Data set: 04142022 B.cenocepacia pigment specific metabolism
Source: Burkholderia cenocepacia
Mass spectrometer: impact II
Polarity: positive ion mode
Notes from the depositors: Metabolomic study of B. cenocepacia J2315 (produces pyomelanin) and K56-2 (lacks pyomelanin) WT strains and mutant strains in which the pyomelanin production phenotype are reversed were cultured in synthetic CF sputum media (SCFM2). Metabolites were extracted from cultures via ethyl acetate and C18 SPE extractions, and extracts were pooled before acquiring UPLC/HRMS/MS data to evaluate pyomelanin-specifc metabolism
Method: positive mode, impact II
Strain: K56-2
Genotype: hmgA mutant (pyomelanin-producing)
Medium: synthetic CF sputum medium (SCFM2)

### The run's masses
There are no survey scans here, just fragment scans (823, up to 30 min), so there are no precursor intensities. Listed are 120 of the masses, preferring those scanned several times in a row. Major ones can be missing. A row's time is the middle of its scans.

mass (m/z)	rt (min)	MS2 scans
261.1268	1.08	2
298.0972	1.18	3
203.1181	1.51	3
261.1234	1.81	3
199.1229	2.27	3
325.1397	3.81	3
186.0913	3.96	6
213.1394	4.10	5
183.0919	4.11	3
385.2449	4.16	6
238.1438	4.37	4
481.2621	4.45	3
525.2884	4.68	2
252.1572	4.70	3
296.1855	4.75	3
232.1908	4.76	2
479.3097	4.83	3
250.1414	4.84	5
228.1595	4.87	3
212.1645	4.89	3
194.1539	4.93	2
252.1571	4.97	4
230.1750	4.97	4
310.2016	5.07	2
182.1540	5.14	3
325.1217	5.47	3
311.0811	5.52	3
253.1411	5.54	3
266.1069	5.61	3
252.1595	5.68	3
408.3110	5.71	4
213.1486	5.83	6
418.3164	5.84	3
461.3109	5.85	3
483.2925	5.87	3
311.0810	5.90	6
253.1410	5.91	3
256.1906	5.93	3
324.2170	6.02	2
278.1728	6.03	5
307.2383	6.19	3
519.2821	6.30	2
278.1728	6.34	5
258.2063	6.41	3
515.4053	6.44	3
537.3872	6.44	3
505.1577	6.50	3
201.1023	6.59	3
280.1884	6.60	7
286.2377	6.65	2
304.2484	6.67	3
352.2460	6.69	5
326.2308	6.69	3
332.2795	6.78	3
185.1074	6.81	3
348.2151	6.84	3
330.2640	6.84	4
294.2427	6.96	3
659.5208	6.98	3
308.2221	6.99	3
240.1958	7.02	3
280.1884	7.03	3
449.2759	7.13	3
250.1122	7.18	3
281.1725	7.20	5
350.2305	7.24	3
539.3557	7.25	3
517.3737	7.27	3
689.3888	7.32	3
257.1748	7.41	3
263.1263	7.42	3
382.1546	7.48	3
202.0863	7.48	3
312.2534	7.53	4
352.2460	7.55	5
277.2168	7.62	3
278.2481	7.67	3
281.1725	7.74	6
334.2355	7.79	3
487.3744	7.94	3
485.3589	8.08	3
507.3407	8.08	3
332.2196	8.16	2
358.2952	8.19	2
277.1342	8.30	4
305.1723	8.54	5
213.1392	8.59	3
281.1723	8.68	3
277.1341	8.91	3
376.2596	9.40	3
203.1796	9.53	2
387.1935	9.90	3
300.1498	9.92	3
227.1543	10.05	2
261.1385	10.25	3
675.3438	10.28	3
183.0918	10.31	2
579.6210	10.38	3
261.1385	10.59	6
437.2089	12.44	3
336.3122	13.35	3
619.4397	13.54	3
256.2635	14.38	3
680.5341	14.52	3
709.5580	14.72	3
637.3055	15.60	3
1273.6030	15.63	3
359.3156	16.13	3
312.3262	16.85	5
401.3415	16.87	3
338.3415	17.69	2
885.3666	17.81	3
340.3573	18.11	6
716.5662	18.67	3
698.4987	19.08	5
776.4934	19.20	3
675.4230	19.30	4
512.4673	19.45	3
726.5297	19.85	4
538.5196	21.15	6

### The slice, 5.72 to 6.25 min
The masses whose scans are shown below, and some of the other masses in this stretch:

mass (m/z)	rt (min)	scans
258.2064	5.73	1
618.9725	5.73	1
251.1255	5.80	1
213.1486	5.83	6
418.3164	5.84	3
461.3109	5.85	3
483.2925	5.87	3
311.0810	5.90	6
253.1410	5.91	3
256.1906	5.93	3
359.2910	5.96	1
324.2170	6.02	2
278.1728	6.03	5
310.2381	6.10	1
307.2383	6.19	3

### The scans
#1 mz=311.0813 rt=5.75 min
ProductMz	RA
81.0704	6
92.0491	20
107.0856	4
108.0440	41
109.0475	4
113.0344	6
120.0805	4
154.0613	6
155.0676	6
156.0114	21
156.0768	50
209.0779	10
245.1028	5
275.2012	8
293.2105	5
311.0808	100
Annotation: Likely Sulfadimethoxine, COc1cc(NS(=O)(=O)c2ccc(N)cc2)nc(OC)n1 (C12H14N4O4S, [M+H]+). Class: Benzene and substituted derivatives.
Peak formulas, by exact mass:
- 81.0704 = C6H9+
- 92.0491 = C6H6N+
- 107.0856 = C8H11+
- 108.0440 = C6H6NO+
- 113.0344 = C4H5N2O2+
- 120.0805 = C8H10N+
- 154.0613 = C6H8N3O2+
- 156.0114 = C6H6NO2S+
- 156.0768 = C6H10N3O2+
- 245.1028 = C12H13N4O2+ (loss of H2O2S)
- 311.0808 = C12H15N4O4S+ (precursor)
Chance of each structure for C12H14N4O4S [M+H]+:
- Sulfadimethoxine, COc1cc(NS(=O)(=O)c2ccc(N)cc2)nc(OC)n1, p=0.75
- sulphamoprine, COc1cc(OC)nc(NS(=O)(=O)c2ccc(N)cc2)n1, p=0.09
- Sulfadoxine, COc1ncnc(NS(=O)(=O)c2ccc(N)cc2)c1OC, p=0.05
- other, p=0.11

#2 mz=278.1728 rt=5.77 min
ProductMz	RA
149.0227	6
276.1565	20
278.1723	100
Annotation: Ion formula probably C14H25NNaO3+.

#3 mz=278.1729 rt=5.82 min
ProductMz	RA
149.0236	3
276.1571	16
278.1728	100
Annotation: Ion formula probably C14H25NNaO3+.

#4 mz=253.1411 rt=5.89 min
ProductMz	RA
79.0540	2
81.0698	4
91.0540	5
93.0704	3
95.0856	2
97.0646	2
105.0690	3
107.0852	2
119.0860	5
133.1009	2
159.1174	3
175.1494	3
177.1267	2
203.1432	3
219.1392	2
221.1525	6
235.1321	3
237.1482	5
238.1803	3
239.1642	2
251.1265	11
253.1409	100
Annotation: Ion formula C12H22NaO4+; adduct and structure open. This scan alone may not settle the call.

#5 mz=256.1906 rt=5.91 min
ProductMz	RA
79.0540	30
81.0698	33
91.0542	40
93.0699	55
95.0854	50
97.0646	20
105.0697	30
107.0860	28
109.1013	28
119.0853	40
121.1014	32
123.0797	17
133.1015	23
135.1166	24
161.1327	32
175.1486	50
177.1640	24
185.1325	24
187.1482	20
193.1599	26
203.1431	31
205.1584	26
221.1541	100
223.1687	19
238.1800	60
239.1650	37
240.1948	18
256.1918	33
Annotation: Ion formula C14H26NO3+; adduct and structure open.
Peak formulas, by exact mass:
- 79.0540 = C6H7+
- 81.0698 = C6H9+
- 91.0542 = C7H7+
- 93.0699 = C7H9+
- 95.0854 = C7H11+
- 97.0646 = C6H9O+
- 105.0697 = C8H9+
- 107.0860 = C8H11+
- 109.1013 = C8H13+
- 119.0853 = C9H11+
- 121.1014 = C9H13+
- 123.0797 = C8H11O+
- 133.1015 = C10H13+
- 135.1166 = C10H15+
- 161.1327 = C12H17+
- 175.1486 = C13H19+
- 177.1640 = C13H21+ (loss of CH5NO3)
- 185.1325 = C14H17+
- 203.1431 = C14H19O+ (loss of 2 H2O + NH3)
- 221.1541 = C14H21O2+ (loss of H2O + NH3)
- 238.1800 = C14H24NO2+ (loss of H2O)
- 256.1918 = C14H26NO3+ (precursor)

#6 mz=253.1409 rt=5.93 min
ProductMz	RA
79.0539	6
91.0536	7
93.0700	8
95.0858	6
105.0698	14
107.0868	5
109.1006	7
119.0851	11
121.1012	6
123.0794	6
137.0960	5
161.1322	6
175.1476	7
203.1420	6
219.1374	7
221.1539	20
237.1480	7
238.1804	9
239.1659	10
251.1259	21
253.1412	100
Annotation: Likely formula C12H22O4 ([M+Na]+, ion C12H22NaO4+).

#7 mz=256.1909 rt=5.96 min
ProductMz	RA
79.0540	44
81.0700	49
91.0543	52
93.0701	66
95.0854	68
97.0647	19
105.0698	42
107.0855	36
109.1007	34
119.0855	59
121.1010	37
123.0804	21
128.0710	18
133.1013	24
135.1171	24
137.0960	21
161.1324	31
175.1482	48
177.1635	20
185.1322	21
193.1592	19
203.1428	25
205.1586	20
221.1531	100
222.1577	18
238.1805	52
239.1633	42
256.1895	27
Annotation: Ion formula C14H26NO3+; adduct and structure open.
Peak formulas, by exact mass:
- 79.0540 = C6H7+
- 81.0700 = C6H9+
- 91.0543 = C7H7+
- 93.0701 = C7H9+
- 95.0854 = C7H11+
- 97.0647 = C6H9O+
- 105.0698 = C8H9+
- 107.0855 = C8H11+
- 109.1007 = C8H13+
- 119.0855 = C9H11+
- 121.1010 = C9H13+
- 123.0804 = C8H11O+
- 133.1013 = C10H13+
- 135.1171 = C10H15+
- 137.0960 = C9H13O+
- 161.1324 = C12H17+
- 175.1482 = C13H19+
- 177.1635 = C13H21+ (loss of CH5NO3)
- 185.1322 = C14H17+
- 193.1592 = C13H21O+ (loss of CH5NO2)
- 203.1428 = C14H19O+ (loss of 2 H2O + NH3)
- 221.1531 = C14H21O2+ (loss of H2O + NH3)
- 238.1805 = C14H24NO2+ (loss of H2O)
- 239.1633 = C14H23O3+ (loss of NH3)
- 256.1895 = C14H26NO3+ (precursor)

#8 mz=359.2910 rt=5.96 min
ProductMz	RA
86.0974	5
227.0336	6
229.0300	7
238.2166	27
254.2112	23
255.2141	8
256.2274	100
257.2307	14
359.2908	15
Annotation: Candidate ion formulas, none certain: C19H39N2O4+, score 0.22.

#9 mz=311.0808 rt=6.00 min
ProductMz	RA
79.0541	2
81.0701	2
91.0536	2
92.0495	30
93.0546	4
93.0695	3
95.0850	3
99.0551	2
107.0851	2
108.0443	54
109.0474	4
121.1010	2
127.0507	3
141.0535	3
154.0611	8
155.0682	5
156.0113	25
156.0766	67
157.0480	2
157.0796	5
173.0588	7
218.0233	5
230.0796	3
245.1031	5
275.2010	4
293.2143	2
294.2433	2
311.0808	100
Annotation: C12H14N4O4S, seen as [M+H]+. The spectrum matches Sulfadimethoxine, COc1cc(NS(=O)(=O)c2ccc(N)cc2)nc(OC)n1 (MSI level 2). Ambiguous: Sulfadoxine (COc1ncnc(NS(=O)(=O)c2ccc(N)cc2)c1OC) fits too. Belongs to Benzene and substituted derivatives.
Peak formulas, by exact mass:
- 92.0495 = C6H6N+
- 108.0443 = C6H6NO+
- 127.0507 = C5H7N2O2+
- 154.0611 = C6H8N3O2+
- 156.0113 = C6H6NO2S+
- 156.0766 = C6H10N3O2+
- 218.0233 = C6H8N3O4S+ (loss of C6H7N)
- 245.1031 = C12H13N4O2+ (loss of H2O2S)
- 311.0808 = C12H15N4O4S+ (precursor)

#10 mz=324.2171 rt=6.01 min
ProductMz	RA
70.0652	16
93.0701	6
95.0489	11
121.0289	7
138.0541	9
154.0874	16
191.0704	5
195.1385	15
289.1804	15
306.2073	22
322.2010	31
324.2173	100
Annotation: Ion formula C18H30NO4+; adduct and structure open.
Peak formulas, by exact mass:
- 70.0652 = C4H8N+
- 93.0701 = C7H9+
- 95.0489 = C6H7O+
- 121.0289 = C7H5O2+
- 138.0541 = C7H8NO2+
- 195.1385 = C12H19O2+
- 289.1804 = C18H25O3+ (loss of H2O + NH3)
- 324.2173 = C18H30NO4+ (precursor)

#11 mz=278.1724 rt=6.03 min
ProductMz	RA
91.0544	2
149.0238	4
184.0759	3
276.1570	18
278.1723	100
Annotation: Ion formula probably C14H25NNaO3+.

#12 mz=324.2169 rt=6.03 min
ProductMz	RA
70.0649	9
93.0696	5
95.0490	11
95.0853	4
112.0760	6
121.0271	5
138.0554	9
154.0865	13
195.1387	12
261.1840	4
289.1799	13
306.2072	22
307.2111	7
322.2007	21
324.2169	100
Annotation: [M+H]+ of C18H29NO4; best candidate, uncertain: O=C(CCCCCCCCCO)NCCc1ccc(O)c(O)c1.
Peak formulas, by exact mass:
- 70.0649 = C4H8N+
- 93.0696 = C7H9+
- 95.0490 = C6H7O+
- 95.0853 = C7H11+
- 112.0760 = C6H10NO+
- 138.0554 = C7H8NO2+
- 154.0865 = C8H12NO2+
- 195.1387 = C12H19O2+
- 261.1840 = C17H25O2+ (loss of CH5NO2)
- 289.1799 = C18H25O3+ (loss of H2O + NH3)
- 306.2072 = C18H28NO3+ (loss of H2O)
- 324.2169 = C18H30NO4+ (precursor)
Chance of each structure for C18H29NO4 [M+H]+:
- O=C(CCCCCCCCCO)NCCc1ccc(O)c(O)c1, p=0.51
- CC(O)CCCCCCCC(=O)NCCc1ccc(O)c(O)c1 (in silico), p=0.03
- other, p=0.46

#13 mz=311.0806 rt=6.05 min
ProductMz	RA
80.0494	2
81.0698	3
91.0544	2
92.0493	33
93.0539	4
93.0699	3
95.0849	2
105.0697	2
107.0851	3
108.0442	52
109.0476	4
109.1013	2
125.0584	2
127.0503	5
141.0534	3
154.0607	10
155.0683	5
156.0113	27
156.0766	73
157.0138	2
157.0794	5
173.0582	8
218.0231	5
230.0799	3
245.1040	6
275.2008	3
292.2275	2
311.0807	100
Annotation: Neutral formula C12H14N4O4S ([M+H]+); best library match Sulfadimethoxine, SMILES COc1cc(NS(=O)(=O)c2ccc(N)cc2)nc(OC)n1. The spectrum does not separate it from Sulfadoxine (COc1ncnc(NS(=O)(=O)c2ccc(N)cc2)c1OC). Compound class: Benzene and substituted derivatives.
Peak formulas, by exact mass:
- 80.0494 = C5H6N+
- 92.0493 = C6H6N+
- 108.0442 = C6H6NO+
- 127.0503 = C5H7N2O2+
- 154.0607 = C6H8N3O2+
- 156.0113 = C6H6NO2S+
- 156.0766 = C6H10N3O2+
- 173.0582 = C9H7N3O+•
- 218.0231 = C6H8N3O4S+ (loss of C6H7N)
- 245.1040 = C12H13N4O2+ (loss of H2O2S)
- 311.0807 = C12H15N4O4S+ (precursor)

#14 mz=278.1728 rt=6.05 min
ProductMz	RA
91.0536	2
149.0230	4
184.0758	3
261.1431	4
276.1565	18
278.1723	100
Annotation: Ion formula probably C14H25NNaO3+.

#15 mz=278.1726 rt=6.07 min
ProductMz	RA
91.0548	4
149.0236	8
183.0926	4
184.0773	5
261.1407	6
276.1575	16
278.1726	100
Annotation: Ion formula probably C14H25NNaO3+.

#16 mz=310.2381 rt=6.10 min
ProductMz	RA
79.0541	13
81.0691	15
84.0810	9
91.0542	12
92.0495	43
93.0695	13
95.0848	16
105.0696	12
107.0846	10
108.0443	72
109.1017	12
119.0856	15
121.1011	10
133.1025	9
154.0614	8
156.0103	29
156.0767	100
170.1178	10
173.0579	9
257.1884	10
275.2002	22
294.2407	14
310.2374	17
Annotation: Neutral losses: H2O + NH3 to 275.2002. Small ions: 170.1178 C9H16NO2+, 121.1011 C9H13+, 119.0856 C9H11+, 109.1017 C8H13+, 108.0443 C6H6NO+, 105.0696 C8H9+, 93.0695 C7H9+, 92.0495 C6H6N+, 91.0542 C7H7+, 84.0810 C5H10N+, 79.0541 C6H7+.

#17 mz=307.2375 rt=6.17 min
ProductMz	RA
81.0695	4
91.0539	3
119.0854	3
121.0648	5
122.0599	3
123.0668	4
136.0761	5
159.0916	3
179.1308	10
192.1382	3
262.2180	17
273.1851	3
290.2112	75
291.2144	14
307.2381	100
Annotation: Ion formula C18H31N2O2+; adduct and structure open.
Peak formulas, by exact mass:
- 81.0695 = C6H9+
- 91.0539 = C7H7+
- 119.0854 = C9H11+
- 121.0648 = C8H9O+
- 122.0599 = C7H8NO+
- 136.0761 = C8H10NO+
- 159.0916 = C10H11N2+
- 179.1308 = C11H17NO+•
- 192.1382 = C12H18NO+
- 290.2112 = C18H28NO2+ (loss of NH3)
- 307.2381 = C18H31N2O2+ (precursor)

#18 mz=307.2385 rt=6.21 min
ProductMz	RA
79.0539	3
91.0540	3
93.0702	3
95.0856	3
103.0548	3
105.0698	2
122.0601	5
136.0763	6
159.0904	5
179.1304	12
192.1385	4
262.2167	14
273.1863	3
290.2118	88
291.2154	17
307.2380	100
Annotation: Ion formula C18H31N2O2+; adduct and structure open.
Peak formulas, by exact mass:
- 122.0601 = C7H8NO+
- 136.0763 = C8H10NO+
- 179.1304 = C11H17NO+•
- 192.1385 = C12H18NO+
- 262.2167 = C17H28NO+ (loss of CH3NO)
- 290.2118 = C18H28NO2+ (loss of NH3)
- 307.2380 = C18H31N2O2+ (precursor)

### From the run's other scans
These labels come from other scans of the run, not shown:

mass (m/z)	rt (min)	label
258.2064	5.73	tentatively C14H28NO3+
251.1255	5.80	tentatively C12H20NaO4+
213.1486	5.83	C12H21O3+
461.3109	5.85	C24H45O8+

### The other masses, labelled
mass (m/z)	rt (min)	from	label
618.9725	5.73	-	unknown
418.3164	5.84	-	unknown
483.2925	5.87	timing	probably [2M+Na]+ of the molecule that gives 253.1410 (C12H22O4)
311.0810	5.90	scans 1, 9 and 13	likely Sulfadimethoxine, C12H14N4O4S [M+H]+, often an added standard
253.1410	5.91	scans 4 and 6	probably C12H22O4 [M+Na]+
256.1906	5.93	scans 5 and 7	C14H26NO3+
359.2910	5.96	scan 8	unknown
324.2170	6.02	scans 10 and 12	tentatively O=C(CCCCCCCCCO)NCCc1ccc(O)c(O)c1, C18H29NO4 [M+H]+
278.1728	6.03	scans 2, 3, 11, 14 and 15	tentatively C14H25NNaO3+
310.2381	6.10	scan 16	unknown
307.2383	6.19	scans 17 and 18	C18H31N2O2+

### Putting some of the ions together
- At 5.91 min, 2 masses probably come from one molecule, C12H22O4: 253.1410 [M+Na]+ and 483.2925 [2M+Na]+.